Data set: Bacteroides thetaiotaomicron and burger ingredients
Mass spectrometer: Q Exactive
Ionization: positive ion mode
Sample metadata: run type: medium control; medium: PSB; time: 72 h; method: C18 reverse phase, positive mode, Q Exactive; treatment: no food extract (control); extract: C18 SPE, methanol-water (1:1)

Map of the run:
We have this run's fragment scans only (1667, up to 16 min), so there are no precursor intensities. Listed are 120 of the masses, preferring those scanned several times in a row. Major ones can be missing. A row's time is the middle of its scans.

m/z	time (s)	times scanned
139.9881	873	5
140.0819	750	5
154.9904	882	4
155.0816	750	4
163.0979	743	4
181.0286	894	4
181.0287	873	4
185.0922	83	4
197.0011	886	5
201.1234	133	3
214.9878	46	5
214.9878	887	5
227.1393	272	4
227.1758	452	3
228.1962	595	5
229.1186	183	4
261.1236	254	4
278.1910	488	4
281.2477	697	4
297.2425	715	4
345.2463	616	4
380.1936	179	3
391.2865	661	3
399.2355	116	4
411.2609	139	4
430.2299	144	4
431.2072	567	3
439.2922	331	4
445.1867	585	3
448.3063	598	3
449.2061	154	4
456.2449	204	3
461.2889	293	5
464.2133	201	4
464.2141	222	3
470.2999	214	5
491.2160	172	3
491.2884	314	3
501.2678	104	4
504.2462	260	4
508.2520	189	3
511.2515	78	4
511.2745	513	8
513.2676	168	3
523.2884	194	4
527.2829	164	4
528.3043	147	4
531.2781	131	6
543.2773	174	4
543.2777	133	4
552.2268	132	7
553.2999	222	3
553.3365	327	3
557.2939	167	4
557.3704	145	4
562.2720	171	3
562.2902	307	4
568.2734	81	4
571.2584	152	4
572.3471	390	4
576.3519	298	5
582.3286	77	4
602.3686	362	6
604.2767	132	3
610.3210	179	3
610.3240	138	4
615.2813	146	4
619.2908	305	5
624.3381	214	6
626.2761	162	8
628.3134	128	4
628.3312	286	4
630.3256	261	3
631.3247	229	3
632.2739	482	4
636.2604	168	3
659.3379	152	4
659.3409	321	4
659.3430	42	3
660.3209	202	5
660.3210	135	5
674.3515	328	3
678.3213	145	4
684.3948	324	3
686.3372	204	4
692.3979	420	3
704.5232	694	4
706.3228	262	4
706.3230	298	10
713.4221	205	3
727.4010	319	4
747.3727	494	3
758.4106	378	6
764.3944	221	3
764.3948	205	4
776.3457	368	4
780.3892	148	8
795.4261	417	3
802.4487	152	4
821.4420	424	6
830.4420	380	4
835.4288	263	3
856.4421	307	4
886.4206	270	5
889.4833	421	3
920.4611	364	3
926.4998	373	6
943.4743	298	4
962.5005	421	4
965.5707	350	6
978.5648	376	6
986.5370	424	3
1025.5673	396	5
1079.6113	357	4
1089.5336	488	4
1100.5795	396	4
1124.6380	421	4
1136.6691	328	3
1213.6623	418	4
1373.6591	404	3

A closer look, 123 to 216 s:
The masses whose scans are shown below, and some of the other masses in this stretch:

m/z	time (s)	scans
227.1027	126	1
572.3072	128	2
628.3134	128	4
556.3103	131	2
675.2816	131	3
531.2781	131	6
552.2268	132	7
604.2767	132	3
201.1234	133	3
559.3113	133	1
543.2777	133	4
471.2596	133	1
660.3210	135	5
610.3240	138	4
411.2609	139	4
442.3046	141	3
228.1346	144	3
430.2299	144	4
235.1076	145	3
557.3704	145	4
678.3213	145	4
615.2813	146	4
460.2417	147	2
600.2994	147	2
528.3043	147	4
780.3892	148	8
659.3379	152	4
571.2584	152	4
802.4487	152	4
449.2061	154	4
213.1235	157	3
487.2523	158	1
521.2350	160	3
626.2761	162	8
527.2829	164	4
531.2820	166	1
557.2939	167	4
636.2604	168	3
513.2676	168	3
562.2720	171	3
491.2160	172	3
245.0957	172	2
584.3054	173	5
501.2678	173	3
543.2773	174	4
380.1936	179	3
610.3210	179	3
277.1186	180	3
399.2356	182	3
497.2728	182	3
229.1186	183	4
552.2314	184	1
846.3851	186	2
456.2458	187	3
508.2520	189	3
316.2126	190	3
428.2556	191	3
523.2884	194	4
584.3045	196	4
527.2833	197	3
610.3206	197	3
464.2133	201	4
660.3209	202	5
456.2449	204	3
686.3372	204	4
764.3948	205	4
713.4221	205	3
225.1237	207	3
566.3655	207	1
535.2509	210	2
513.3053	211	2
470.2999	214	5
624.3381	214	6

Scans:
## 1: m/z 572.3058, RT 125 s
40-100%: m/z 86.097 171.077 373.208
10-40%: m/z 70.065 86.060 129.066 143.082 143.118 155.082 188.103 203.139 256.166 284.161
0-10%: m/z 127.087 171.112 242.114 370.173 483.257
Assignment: Ion formula probably C24H42N7O9+. Another ion of the same compound would help confirm this.
Peaks:
  m/z 483.257 C21H35N6O7+ loss of C3H7NO2
  m/z 373.208 C16H29N4O6+
  m/z 370.173 C15H24N5O6+
  m/z 284.161 C13H22N3O4+
  m/z 256.166 C12H22N3O3+
  m/z 242.114 C10H16N3O4+
  m/z 203.139 C9H19N2O3+
  m/z 188.103 C7H14N3O3+
  m/z 171.112 C8H15N2O2+
  m/z 171.077 C7H11N2O3+
  m/z 155.082 C7H11N2O2+
  m/z 143.118 C7H15N2O+
  m/z 143.082 C6H11N2O2+
  m/z 129.066 C5H9N2O2+
  m/z 127.087 C6H11N2O+
  m/z 86.097 C5H12N+
  m/z 86.060 C4H8NO+
  m/z 70.065 C4H8N+

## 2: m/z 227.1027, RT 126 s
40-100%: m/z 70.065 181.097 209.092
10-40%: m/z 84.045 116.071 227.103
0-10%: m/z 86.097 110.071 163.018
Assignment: [M+H]+, C10H14N2O4, O=C(C1CCC(=O)N1)N1CCCC1C(=O)O, PyroGlu-Pro [level 2]. Class: Carboxylic acids and derivatives.
Peaks:
  m/z 227.103 C10H15N2O4+ precursor
  m/z 209.092 C10H13N2O3+ loss of H2O
  m/z 181.097 C9H13N2O2+ loss of CH2O2
  m/z 116.071 C5H10NO2+
  m/z 86.097 C5H12N+
  m/z 84.045 C4H6NO+ (*C1CCC(=O)N1)
  m/z 70.065 C4H8N+ pyrrolinium (proline/pyrrolidine immonium)

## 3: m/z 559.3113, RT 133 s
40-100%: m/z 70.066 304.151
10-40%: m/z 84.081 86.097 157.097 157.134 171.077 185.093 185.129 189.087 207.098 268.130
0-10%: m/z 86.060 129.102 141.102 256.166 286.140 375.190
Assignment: C24H43N6O9+; most likely C24H42N6O9 as [M+H]+. No structure assigned. Class: Polypeptides.
Peaks:
  m/z 304.151 C12H22N3O6+
  m/z 286.140 C12H20N3O5+
  m/z 268.130 C12H18N3O4+
  m/z 256.166 C12H22N3O3+
  m/z 207.098 C7H15N2O5+
  m/z 189.087 C7H13N2O4+
  m/z 185.129 C9H17N2O2+
  m/z 185.093 C8H13N2O3+
  m/z 171.077 C7H11N2O3+
  m/z 157.134 C8H17N2O+
  m/z 157.097 C7H13N2O2+
  m/z 141.102 C7H13N2O+
  m/z 129.102 C6H13N2O+
  m/z 86.097 C5H12N+
  m/z 86.060 C4H8NO+
  m/z 84.081 C5H10N+
  m/z 70.066 C4H8N+

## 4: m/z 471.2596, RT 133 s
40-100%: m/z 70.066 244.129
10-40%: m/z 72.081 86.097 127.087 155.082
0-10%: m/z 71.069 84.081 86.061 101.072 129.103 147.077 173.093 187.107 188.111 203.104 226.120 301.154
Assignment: Fragments with one fitting formula: 155.082 C7H11N2O2+, 147.077 C5H11N2O3+, 129.103 C6H13N2O+, 127.087 C6H11N2O+, 86.097 C5H12N+, 86.061 C4H8NO+, 72.081 C4H10N+, 70.066 C4H8N+. Commonly read as 70.066 (proline immonium), though other structures fit.

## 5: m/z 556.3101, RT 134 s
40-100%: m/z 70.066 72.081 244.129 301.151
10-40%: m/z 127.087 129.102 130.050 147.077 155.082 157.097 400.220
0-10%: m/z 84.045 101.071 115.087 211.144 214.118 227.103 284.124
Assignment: C24H42N7O8+; most likely C24H41N7O8 as [M+H]+. No structure assigned.
Peaks:
  m/z 400.220 C17H30N5O6+
  m/z 301.151 C12H21N4O5+
  m/z 244.129 C10H18N3O4+
  m/z 227.103 C10H15N2O4+
  m/z 211.144 C11H19N2O2+
  m/z 157.097 C7H13N2O2+
  m/z 155.082 C7H11N2O2+
  m/z 147.077 C5H11N2O3+
  m/z 130.050 C5H8NO3+
  m/z 129.102 C6H13N2O+
  m/z 127.087 C6H11N2O+
  m/z 101.071 C4H9N2O+
  m/z 72.081 C4H10N+
  m/z 70.066 C4H8N+

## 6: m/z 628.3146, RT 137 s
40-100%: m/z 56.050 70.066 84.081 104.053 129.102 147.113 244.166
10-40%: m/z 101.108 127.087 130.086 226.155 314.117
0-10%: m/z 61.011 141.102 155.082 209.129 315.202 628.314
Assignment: The ion is C27H46N7O8S+. Class: Polypeptides.
Peaks:
  m/z 628.314 C27H46N7O8S+ precursor
  m/z 315.202 C14H27N4O4+
  m/z 244.166 C11H22N3O3+
  m/z 226.155 C11H20N3O2+
  m/z 209.129 C11H17N2O2+
  m/z 155.082 C7H11N2O2+
  m/z 147.113 C6H15N2O2+
  m/z 141.102 C7H13N2O+
  m/z 130.086 C6H12NO2+
  m/z 129.102 C6H13N2O+
  m/z 127.087 C6H11N2O+
  m/z 104.053 C4H10NS+
  m/z 101.108 C5H13N2+
  m/z 84.081 C5H10N+
  m/z 70.066 C4H8N+
  m/z 61.011 C2H5S+
  m/z 56.050 C3H6N+

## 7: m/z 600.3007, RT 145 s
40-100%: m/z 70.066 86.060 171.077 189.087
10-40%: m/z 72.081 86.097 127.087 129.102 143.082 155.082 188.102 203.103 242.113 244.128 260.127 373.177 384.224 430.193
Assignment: C25H42N7O10+; most likely C25H41N7O10 as [M+H]+. No structure assigned. Class: Polypeptides.
Peaks:
  m/z 430.193 C17H28N5O8+
  m/z 373.177 C20H25N2O5+
  m/z 244.128 C8H16N6O3+•
  m/z 242.113 C10H16N3O4+
  m/z 203.103 C8H15N2O4+
  m/z 189.087 C7H13N2O4+
  m/z 171.077 C7H11N2O3+
  m/z 155.082 C7H11N2O2+
  m/z 143.082 C6H11N2O2+
  m/z 129.102 C6H13N2O+
  m/z 127.087 C6H11N2O+
  m/z 86.097 C5H12N+
  m/z 86.060 C4H8NO+
  m/z 72.081 C4H10N+
  m/z 70.066 C4H8N+

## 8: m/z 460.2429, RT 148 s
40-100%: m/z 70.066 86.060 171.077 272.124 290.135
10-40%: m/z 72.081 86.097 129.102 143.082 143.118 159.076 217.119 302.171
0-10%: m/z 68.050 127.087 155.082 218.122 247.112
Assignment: C19H34N5O8+; most likely C19H33N5O8 as [M+H]+. No structure assigned. Class: Carboxylic acids and derivatives.
Peaks:
  m/z 302.171 C13H24N3O5+
  m/z 290.135 C11H20N3O6+
  m/z 272.124 C11H18N3O5+
  m/z 217.119 C9H17N2O4+
  m/z 171.077 C7H11N2O3+
  m/z 159.076 C6H11N2O3+
  m/z 155.082 C7H11N2O2+
  m/z 143.118 C7H15N2O+
  m/z 143.082 C6H11N2O2+
  m/z 129.102 C6H13N2O+
  m/z 127.087 C6H11N2O+
  m/z 86.097 C5H12N+
  m/z 86.060 C4H8NO+
  m/z 72.081 C4H10N+
  m/z 70.066 C4H8N+
  m/z 68.050 C4H6N+

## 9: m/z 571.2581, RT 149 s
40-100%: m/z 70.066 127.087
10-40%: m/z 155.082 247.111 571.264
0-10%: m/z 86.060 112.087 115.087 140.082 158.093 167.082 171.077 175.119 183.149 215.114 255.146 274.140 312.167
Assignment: C24H39N6O8S+; most likely C24H38N6O8S as [M+H]+. No structure assigned.
Structure candidates for C24H38N6O8S [M+H]+, most likely first:
  0.17 CSCCC(NC(=O)C1CCCN1C(=O)CNC(=O)C1CC(O)CN1C(=O)C1CCCN1C(=O)CN)C(=O)O (in silico)
  0.83 none of these
Peaks:
  m/z 274.140 C11H20N3O5+
  m/z 255.146 C11H19N4O3+
  m/z 175.119 C6H15N4O2+
  m/z 171.077 C7H11N2O3+
  m/z 167.082 C8H11N2O2+
  m/z 158.093 C6H12N3O2+
  m/z 155.082 C7H11N2O2+
  m/z 140.082 C6H10N3O+
  m/z 127.087 C6H11N2O+
  m/z 112.087 C5H10N3+
  m/z 86.060 C4H8NO+
  m/z 70.066 C4H8N+

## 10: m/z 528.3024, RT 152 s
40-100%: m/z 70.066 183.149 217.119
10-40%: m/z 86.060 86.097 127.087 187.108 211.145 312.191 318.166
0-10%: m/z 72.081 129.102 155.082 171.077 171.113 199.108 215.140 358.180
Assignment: C24H42N5O8+; most likely C24H41N5O8 as [M+H]+. No structure assigned. Class: Polypeptides.
Peaks:
  m/z 318.166 C13H24N3O6+
  m/z 312.191 C15H26N3O4+
  m/z 217.119 C9H17N2O4+
  m/z 215.140 C10H19N2O3+
  m/z 211.145 C11H19N2O2+
  m/z 199.108 C9H15N2O3+
  m/z 187.108 C8H15N2O3+
  m/z 183.149 C10H19N2O+
  m/z 171.113 C8H15N2O2+
  m/z 171.077 C7H11N2O3+
  m/z 155.082 C7H11N2O2+
  m/z 129.102 C6H13N2O+
  m/z 127.087 C6H11N2O+
  m/z 86.097 C5H12N+
  m/z 86.060 C4H8NO+
  m/z 72.081 C4H10N+
  m/z 70.066 C4H8N+

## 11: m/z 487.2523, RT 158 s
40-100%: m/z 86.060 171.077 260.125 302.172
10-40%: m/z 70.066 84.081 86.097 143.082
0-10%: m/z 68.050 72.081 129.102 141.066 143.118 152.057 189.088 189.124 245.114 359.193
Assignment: Ion formula probably C20H35N6O8+. This spectrum alone may not be enough to confirm it.
Structure candidates for C20H34N6O8 [M+H]+, most likely first:
  0.12 CC(NC(=O)C(N)CC(=O)O)C(=O)NCC(=O)N1CCCC1C(=O)NC(CCCCN)C(=O)O (in silico)
  0.88 none of these
Peaks:
  m/z 359.193 C15H27N4O6+
  m/z 302.172 C13H24N3O5+
  m/z 260.125 C10H18N3O5+
  m/z 189.124 C8H17N2O3+
  m/z 171.077 C7H11N2O3+
  m/z 152.057 C5H6N5O+
  m/z 143.118 C7H15N2O+
  m/z 143.082 C6H11N2O2+
  m/z 141.066 C6H9N2O2+
  m/z 129.102 C6H13N2O+
  m/z 86.097 C5H12N+
  m/z 86.060 C4H8NO+
  m/z 84.081 C5H10N+
  m/z 72.081 C4H10N+
  m/z 70.066 C4H8N+
  m/z 68.050 C4H6N+

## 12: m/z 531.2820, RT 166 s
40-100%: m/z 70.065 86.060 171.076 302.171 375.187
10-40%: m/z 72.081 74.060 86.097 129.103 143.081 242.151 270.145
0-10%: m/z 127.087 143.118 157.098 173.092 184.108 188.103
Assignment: Ion formula probably C27H39N4O7+.
Peaks:
  m/z 375.187 C15H27N4O7+
  m/z 302.171 C13H24N3O5+
  m/z 270.145 C12H20N3O4+
  m/z 242.151 C11H20N3O3+
  m/z 188.103 C7H14N3O3+
  m/z 184.108 C8H14N3O2+
  m/z 173.092 C7H13N2O3+
  m/z 171.076 C7H11N2O3+
  m/z 157.098 C7H13N2O2+
  m/z 143.118 C7H15N2O+
  m/z 143.081 C6H11N2O2+
  m/z 129.103 C6H13N2O+
  m/z 127.087 C6H11N2O+
  m/z 86.097 C5H12N+
  m/z 86.060 C4H8NO+
  m/z 74.060 C3H8NO+
  m/z 72.081 C4H10N+
  m/z 70.065 C4H8N+

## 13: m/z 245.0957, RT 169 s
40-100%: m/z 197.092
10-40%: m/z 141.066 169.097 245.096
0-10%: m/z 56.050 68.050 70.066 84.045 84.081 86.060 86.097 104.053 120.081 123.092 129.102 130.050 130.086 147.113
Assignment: C10H17N2O3S+; most likely C10H16N2O3S as [M+H]+. No structure assigned. Class: Carboxylic acids and derivatives.
Structure candidates for C10H16N2O3S [M+H]+, most likely first:
  0.43 CSCCC1NC(=O)C2CC(O)CN2C1=O
  0.06 CSCCC1N=C(O)C2CCC(O)N2C1=O (in silico)
  0.03 CSCCC1NC(=O)C2C(O)CCN2C1=O (in silico)
  0.48 none of these
Peaks:
  m/z 245.096 C10H17N2O3S+ precursor
  m/z 197.092 C9H13N2O3+ loss of CH4S
  m/z 169.097 C8H13N2O2+ loss of C2H4OS
  m/z 141.066 C6H9N2O2+
  m/z 129.102 C6H13N2O+
  m/z 104.053 C4H10NS+
  m/z 86.060 C4H8NO+
  m/z 84.081 C5H10N+
  m/z 84.045 C4H6NO+
  m/z 70.066 C4H8N+

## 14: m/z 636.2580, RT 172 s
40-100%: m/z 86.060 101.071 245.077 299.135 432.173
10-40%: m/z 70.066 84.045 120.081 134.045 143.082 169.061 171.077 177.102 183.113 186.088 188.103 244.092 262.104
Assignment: Fragments with one fitting formula: 171.077 C7H11N2O3+, 169.061 C7H9N2O3+, 143.082 C6H11N2O2+, 120.081 C8H10N+, 101.071 C4H9N2O+, 86.060 C4H8NO+, 84.045 C4H6NO+, 70.066 C4H8N+. Commonly read as 120.081 (phenylalanine immonium), 84.045 (glutamate or glutamine fragment), 70.066 (proline immonium), though other structures fit.

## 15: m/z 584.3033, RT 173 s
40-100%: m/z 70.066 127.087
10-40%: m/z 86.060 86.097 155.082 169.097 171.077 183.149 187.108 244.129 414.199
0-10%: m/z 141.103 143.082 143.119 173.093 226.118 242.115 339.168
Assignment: C25H42N7O9+; most likely C25H41N7O9 as [M+H]+. No structure assigned. Class: Polypeptides.
Peaks:
  m/z 414.199 C17H28N5O7+
  m/z 244.129 C10H18N3O4+
  m/z 242.115 C11H12N7+
  m/z 226.118 C10H16N3O3+
  m/z 187.108 C8H15N2O3+
  m/z 183.149 C10H19N2O+
  m/z 173.093 C7H13N2O3+
  m/z 171.077 C7H11N2O3+
  m/z 169.097 C8H13N2O2+
  m/z 155.082 C7H11N2O2+
  m/z 143.119 C7H15N2O+
  m/z 143.082 C6H11N2O2+
  m/z 141.103 C7H13N2O+
  m/z 127.087 C6H11N2O+
  m/z 86.097 C5H12N+
  m/z 86.060 C4H8NO+
  m/z 70.066 C4H8N+

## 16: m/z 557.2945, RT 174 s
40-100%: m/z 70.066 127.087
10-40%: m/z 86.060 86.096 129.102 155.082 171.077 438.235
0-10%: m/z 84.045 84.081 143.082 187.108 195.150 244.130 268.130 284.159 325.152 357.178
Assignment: Ion formula probably C24H41N6O9+.
Peaks:
  m/z 438.235 C20H32N5O6+
  m/z 357.178 C15H25N4O6+
  m/z 325.152 C14H21N4O5+
  m/z 244.130 C10H18N3O4+
  m/z 195.150 C11H19N2O+
  m/z 187.108 C8H15N2O3+
  m/z 171.077 C7H11N2O3+
  m/z 155.082 C7H11N2O2+
  m/z 143.082 C6H11N2O2+
  m/z 129.102 C6H13N2O+
  m/z 127.087 C6H11N2O+
  m/z 86.096 C5H12N+
  m/z 86.060 C4H8NO+
  m/z 84.081 C5H10N+
  m/z 70.066 C4H8N+

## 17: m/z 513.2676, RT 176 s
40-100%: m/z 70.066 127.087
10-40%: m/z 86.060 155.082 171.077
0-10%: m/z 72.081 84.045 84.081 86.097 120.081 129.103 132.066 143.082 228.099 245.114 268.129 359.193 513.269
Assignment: C22H37N6O8+; most likely C22H36N6O8 as [M+H]+. No structure assigned. Class: Polypeptides.
Peaks:
  m/z 513.269 C22H37N6O8+ precursor
  m/z 359.193 C15H27N4O6+
  m/z 228.099 C9H14N3O4+
  m/z 171.077 C7H11N2O3+
  m/z 155.082 C7H11N2O2+
  m/z 143.082 C6H11N2O2+
  m/z 132.066 C5H10NO3+
  m/z 127.087 C6H11N2O+
  m/z 86.097 C5H12N+
  m/z 86.060 C4H8NO+
  m/z 84.081 C5H10N+
  m/z 84.045 C4H6NO+
  m/z 72.081 C4H10N+
  m/z 70.066 C4H8N+

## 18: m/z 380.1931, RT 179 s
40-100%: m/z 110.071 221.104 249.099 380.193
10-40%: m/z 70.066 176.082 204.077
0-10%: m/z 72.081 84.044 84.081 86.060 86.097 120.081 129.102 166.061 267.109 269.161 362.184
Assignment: C17H26N5O5+; most likely C17H25N5O5 as [M+H]+. No structure assigned.
Peaks:
  m/z 380.193 C17H26N5O5+ precursor
  m/z 267.109 C11H15N4O4+
  m/z 249.099 C11H13N4O3+
  m/z 221.104 C10H13N4O2+
  m/z 204.077 C10H10N3O2+
  m/z 176.082 C9H10N3O+
  m/z 166.061 C7H8N3O2+
  m/z 110.071 C5H8N3+
  m/z 86.097 C5H12N+
  m/z 84.044 C4H6NO+
  m/z 72.081 C4H10N+
  m/z 70.066 C4H8N+

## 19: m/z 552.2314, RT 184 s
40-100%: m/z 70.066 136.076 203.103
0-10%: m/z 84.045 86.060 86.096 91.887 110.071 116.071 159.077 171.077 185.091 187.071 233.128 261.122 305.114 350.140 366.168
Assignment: Tentatively CC(NC(=O)C(N)CC(=O)O)C(=O)NC(Cc1ccc(O)cc1)C(=O)N1CCCC1C(=O)NC(CO)C(=O)O or a related isomer (C24H33N5O10, [M+H]+). Class: Polypeptides.
Structure candidates for C24H33N5O10 [M+H]+, most likely first:
  0.24 CC(NC(=O)C(N)CC(=O)O)C(=O)NC(Cc1ccc(O)cc1)C(=O)N1CCCC1C(=O)NC(CO)C(=O)O
  0.03 NCC(=O)NC(CCC(=O)O)C(=O)NC(Cc1ccc(O)cc1)C(=O)N1CCCC1C(=O)NC(CO)C(=O)O (in silico)
  0.73 none of these
Peaks:
  m/z 203.103 C8H15N2O4+
  m/z 159.077 C6H11N2O3+
  m/z 136.076 C8H10NO+
  m/z 70.066 C4H8N+

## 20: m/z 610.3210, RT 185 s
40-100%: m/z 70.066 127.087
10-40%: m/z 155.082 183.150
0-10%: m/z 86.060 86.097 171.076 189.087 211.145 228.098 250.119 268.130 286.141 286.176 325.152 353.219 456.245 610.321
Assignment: C27H44N7O9+; most likely C27H43N7O9 as [M+H]+. No structure assigned. Class: Polypeptides.
Structure candidates for C27H43N7O9 [M+H]+, most likely first:
  0.18 CC(C)CC(NC(=O)C1CCCN1C(=O)CNC(=O)C1CC(O)CN1C(=O)C1CCCN1C(=O)CN)C(=O)NCC(=O)O (in silico)
  0.82 none of these
Peaks:
  m/z 610.321 C27H44N7O9+ precursor
  m/z 286.176 C13H24N3O4+
  m/z 268.130 C12H18N3O4+
  m/z 250.119 C12H16N3O3+
  m/z 211.145 C11H19N2O2+
  m/z 183.150 C10H19N2O+
  m/z 171.076 C7H11N2O3+
  m/z 155.082 C7H11N2O2+
  m/z 127.087 C6H11N2O+
  m/z 86.060 C4H8NO+
  m/z 70.066 C4H8N+

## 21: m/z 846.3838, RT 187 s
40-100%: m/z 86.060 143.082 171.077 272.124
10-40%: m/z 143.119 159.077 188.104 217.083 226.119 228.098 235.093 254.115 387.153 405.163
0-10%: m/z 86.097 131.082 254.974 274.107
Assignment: Ion formula probably C34H56N9O16+.
Peaks:
  m/z 274.107 C15H16NO4+
  m/z 272.124 C11H18N3O5+
  m/z 254.974 C4H3N2O11+
  m/z 235.093 C8H15N2O6+
  m/z 228.098 C9H14N3O4+
  m/z 226.119 C10H16N3O3+
  m/z 188.104 C7H14N3O3+
  m/z 171.077 C7H11N2O3+
  m/z 159.077 C6H11N2O3+
  m/z 143.119 C7H15N2O+
  m/z 143.082 C6H11N2O2+
  m/z 131.082 C5H11N2O2+
  m/z 86.097 C5H12N+
  m/z 86.060 C4H8NO+

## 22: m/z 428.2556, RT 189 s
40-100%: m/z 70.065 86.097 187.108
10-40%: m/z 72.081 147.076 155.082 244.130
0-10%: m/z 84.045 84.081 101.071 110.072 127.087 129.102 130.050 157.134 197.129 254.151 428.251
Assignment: Ranked ion formulas (unconfirmed): C24H34N3O4+, score 0.34. Fragments with one fitting formula: 155.082 C7H11N2O2+, 147.076 C5H11N2O3+, 129.102 C6H13N2O+, 110.072 C5H8N3+, 86.097 C5H12N+, 72.081 C4H10N+, 70.065 C4H8N+. Commonly read as 86.097 (leucine or isoleucine immonium), 70.065 (proline immonium), though other structures fit.

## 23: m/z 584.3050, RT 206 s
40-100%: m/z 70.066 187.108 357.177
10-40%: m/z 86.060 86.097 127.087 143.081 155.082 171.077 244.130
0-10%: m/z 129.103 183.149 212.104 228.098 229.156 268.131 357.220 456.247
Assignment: C25H42N7O9+; most likely C25H41N7O9 as [M+H]+. No structure assigned. Class: Polypeptides.
Peaks:
  m/z 357.177 C15H25N4O6+
  m/z 268.131 C13H14N7+
  m/z 244.130 C10H18N3O4+
  m/z 228.098 C9H14N3O4+
  m/z 187.108 C8H15N2O3+
  m/z 171.077 C7H11N2O3+
  m/z 155.082 C7H11N2O2+
  m/z 143.081 C6H11N2O2+
  m/z 127.087 C6H11N2O+
  m/z 86.097 C5H12N+
  m/z 86.060 C4H8NO+
  m/z 70.066 C4H8N+

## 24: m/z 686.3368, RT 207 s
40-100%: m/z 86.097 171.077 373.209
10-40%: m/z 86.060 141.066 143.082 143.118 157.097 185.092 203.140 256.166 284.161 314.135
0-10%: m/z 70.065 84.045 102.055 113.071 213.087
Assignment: C29H48N7O12+; most likely C29H47N7O12 as [M+H]+. No structure assigned.
Peaks:
  m/z 373.209 C16H29N4O6+
  m/z 314.135 C13H20N3O6+
  m/z 256.166 C12H22N3O3+
  m/z 213.087 C9H13N2O4+
  m/z 203.140 C9H19N2O3+
  m/z 185.092 C8H13N2O3+
  m/z 171.077 C7H11N2O3+
  m/z 157.097 C7H13N2O2+
  m/z 143.118 C7H15N2O+
  m/z 143.082 C6H11N2O2+
  m/z 141.066 C6H9N2O2+
  m/z 113.071 C5H9N2O+
  m/z 102.055 C4H8NO2+
  m/z 86.097 C5H12N+
  m/z 86.060 C4H8NO+
  m/z 84.045 C4H6NO+
  m/z 70.065 C4H8N+

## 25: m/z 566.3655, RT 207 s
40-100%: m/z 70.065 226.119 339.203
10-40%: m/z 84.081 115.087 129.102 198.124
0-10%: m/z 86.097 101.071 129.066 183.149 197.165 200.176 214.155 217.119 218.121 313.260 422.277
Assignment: C27H48N7O6+; most likely C27H47N7O6 as [M+H]+. No structure assigned. Class: Carboxylic acids and derivatives.
Peaks:
  m/z 422.277 C21H36N5O4+
  m/z 339.203 C16H27N4O4+
  m/z 313.260 C16H33N4O2+
  m/z 226.119 C10H16N3O3+
  m/z 214.155 C10H20N3O2+
  m/z 200.176 C10H22N3O+
  m/z 198.124 C9H16N3O2+
  m/z 197.165 C11H21N2O+
  m/z 183.149 C10H19N2O+
  m/z 129.102 C6H13N2O+
  m/z 129.066 C5H9N2O2+
  m/z 115.087 C5H11N2O+
  m/z 101.071 C4H9N2O+
  m/z 86.097 C5H12N+
  m/z 84.081 C5H10N+
  m/z 70.065 C4H8N+

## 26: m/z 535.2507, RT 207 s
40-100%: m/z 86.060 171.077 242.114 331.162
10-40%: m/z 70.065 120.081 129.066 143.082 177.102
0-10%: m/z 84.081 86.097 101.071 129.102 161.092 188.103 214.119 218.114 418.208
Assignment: C24H35N6O8+; most likely C24H34N6O8 as [M+H]+. No structure assigned. Class: Carboxylic acids and derivatives.
Structure candidates for C24H34N6O8 [M+H]+, most likely first:
  0.19 CC(NC(=O)C(C)NC(=O)CNC(=O)C1CC(O)CN1C(=O)C(Cc1ccccc1)NC(=O)CN)C(=O)O (in silico)
  0.81 none of these
Peaks:
  m/z 418.208 C20H28N5O5+
  m/z 331.162 C13H23N4O6+
  m/z 242.114 C10H16N3O4+
  m/z 218.114 C8H16N3O4+
  m/z 214.119 C9H16N3O3+
  m/z 188.103 C7H14N3O3+
  m/z 177.102 C10H13N2O+
  m/z 171.077 C7H11N2O3+
  m/z 161.092 C6H13N2O3+
  m/z 143.082 C6H11N2O2+
  m/z 129.102 C6H13N2O+
  m/z 129.066 C5H9N2O2+
  m/z 120.081 C8H10N+
  m/z 101.071 C4H9N2O+
  m/z 86.097 C5H12N+
  m/z 86.060 C4H8NO+
  m/z 84.081 C5H10N+
  m/z 70.065 C4H8N+

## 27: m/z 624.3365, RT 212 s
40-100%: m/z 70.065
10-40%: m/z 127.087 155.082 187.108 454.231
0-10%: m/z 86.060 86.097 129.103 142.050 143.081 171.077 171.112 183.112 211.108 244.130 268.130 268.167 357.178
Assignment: Fragments with one fitting formula: 171.077 C7H11N2O3+, 155.082 C7H11N2O2+, 127.087 C6H11N2O+, 86.097 C5H12N+, 86.060 C4H8NO+, 70.065 C4H8N+. Commonly read as 70.065 (proline immonium), though other structures fit.

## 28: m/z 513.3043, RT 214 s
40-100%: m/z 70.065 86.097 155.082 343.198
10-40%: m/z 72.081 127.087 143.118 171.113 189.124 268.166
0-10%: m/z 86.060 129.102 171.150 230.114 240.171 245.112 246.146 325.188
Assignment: C23H41N6O7+; most likely C23H40N6O7 as [M+H]+. No structure assigned. Class: Polypeptides.
Peaks:
  m/z 343.198 C15H27N4O5+
  m/z 325.188 C15H25N4O4+
  m/z 268.166 C13H22N3O3+
  m/z 246.146 C10H20N3O4+
  m/z 240.171 C12H22N3O2+
  m/z 189.124 C8H17N2O3+
  m/z 171.113 C8H15N2O2+
  m/z 155.082 C7H11N2O2+
  m/z 143.118 C7H15N2O+
  m/z 127.087 C6H11N2O+
  m/z 86.097 C5H12N+
  m/z 86.060 C4H8NO+
  m/z 72.081 C4H10N+
  m/z 70.065 C4H8N+

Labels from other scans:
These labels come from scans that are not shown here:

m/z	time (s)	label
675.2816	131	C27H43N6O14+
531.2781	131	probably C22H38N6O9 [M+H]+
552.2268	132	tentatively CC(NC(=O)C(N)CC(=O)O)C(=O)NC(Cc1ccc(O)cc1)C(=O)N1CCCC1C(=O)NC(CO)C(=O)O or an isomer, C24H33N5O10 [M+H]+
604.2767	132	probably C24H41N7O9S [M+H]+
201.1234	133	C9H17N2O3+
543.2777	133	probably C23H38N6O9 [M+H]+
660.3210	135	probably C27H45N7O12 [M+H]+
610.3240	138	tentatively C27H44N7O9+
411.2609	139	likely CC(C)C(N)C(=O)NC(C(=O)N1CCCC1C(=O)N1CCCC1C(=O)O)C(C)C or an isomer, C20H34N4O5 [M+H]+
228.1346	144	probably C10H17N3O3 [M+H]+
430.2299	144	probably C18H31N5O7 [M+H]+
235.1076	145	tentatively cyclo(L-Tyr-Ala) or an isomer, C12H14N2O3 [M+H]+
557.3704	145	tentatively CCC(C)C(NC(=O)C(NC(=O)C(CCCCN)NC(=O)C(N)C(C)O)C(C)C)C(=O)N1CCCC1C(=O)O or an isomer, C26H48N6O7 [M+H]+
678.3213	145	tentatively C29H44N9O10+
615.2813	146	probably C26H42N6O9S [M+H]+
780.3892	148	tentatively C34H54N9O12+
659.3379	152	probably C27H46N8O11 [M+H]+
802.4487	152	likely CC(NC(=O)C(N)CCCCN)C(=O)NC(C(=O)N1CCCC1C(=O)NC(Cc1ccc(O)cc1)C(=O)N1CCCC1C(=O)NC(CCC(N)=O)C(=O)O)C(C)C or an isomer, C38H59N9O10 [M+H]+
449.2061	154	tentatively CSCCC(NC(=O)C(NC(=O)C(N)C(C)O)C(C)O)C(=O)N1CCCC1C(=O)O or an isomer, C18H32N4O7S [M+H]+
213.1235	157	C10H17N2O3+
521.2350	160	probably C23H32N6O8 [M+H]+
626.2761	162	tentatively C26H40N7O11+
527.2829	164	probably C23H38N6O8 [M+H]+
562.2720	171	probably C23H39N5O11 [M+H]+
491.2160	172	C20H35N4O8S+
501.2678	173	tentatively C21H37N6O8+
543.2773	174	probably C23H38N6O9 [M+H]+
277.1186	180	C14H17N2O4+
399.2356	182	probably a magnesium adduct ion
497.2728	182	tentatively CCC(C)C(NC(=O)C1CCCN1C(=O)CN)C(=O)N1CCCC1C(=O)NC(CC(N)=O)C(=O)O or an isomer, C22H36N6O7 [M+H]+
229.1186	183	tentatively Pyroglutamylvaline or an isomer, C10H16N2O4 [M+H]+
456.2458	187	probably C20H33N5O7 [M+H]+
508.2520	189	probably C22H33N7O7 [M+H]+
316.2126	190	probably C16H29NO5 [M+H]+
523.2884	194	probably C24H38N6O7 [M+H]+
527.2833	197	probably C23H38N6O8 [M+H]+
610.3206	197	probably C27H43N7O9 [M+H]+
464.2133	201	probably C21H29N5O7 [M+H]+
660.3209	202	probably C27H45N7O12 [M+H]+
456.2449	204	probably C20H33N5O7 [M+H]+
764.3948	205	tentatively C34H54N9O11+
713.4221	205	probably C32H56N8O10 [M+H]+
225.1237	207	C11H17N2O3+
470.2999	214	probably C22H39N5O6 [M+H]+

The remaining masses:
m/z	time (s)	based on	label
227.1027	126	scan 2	putatively PyroGlu-Pro, C10H14N2O4 [M+H]+
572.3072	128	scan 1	tentatively C24H42N7O9+
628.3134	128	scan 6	C27H46N7O8S+
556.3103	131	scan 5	probably C24H41N7O8 [M+H]+
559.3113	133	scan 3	probably C24H42N6O9 [M+H]+
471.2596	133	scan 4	unknown
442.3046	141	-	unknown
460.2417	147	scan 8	probably C19H33N5O8 [M+H]+
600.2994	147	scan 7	probably C25H41N7O10 [M+H]+
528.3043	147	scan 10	probably C24H41N5O8 [M+H]+
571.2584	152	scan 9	probably C24H38N6O8S [M+H]+
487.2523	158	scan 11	tentatively C20H35N6O8+
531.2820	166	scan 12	tentatively C27H39N4O7+
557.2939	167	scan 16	tentatively C24H41N6O9+
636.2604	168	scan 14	unknown
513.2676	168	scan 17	probably C22H36N6O8 [M+H]+
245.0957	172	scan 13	probably C10H16N2O3S [M+H]+
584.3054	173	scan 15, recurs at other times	probably C25H41N7O9 [M+H]+ (perhaps background, or a peak's tail)
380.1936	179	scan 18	probably C17H25N5O5 [M+H]+
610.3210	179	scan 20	probably C27H43N7O9 [M+H]+
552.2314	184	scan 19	tentatively CC(NC(=O)C(N)CC(=O)O)C(=O)NC(Cc1ccc(O)cc1)C(=O)N1CCCC1C(=O)NC(CO)C(=O)O or an isomer, C24H33N5O10 [M+H]+
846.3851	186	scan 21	tentatively C34H56N9O16+
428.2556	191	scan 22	unknown
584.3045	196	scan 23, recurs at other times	probably C25H41N7O9 [M+H]+ (perhaps background, or a peak's tail)
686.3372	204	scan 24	probably C29H47N7O12 [M+H]+
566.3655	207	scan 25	probably C27H47N7O6 [M+H]+
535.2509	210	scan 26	probably C24H34N6O8 [M+H]+
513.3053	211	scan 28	probably C23H40N6O7 [M+H]+
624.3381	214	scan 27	unknown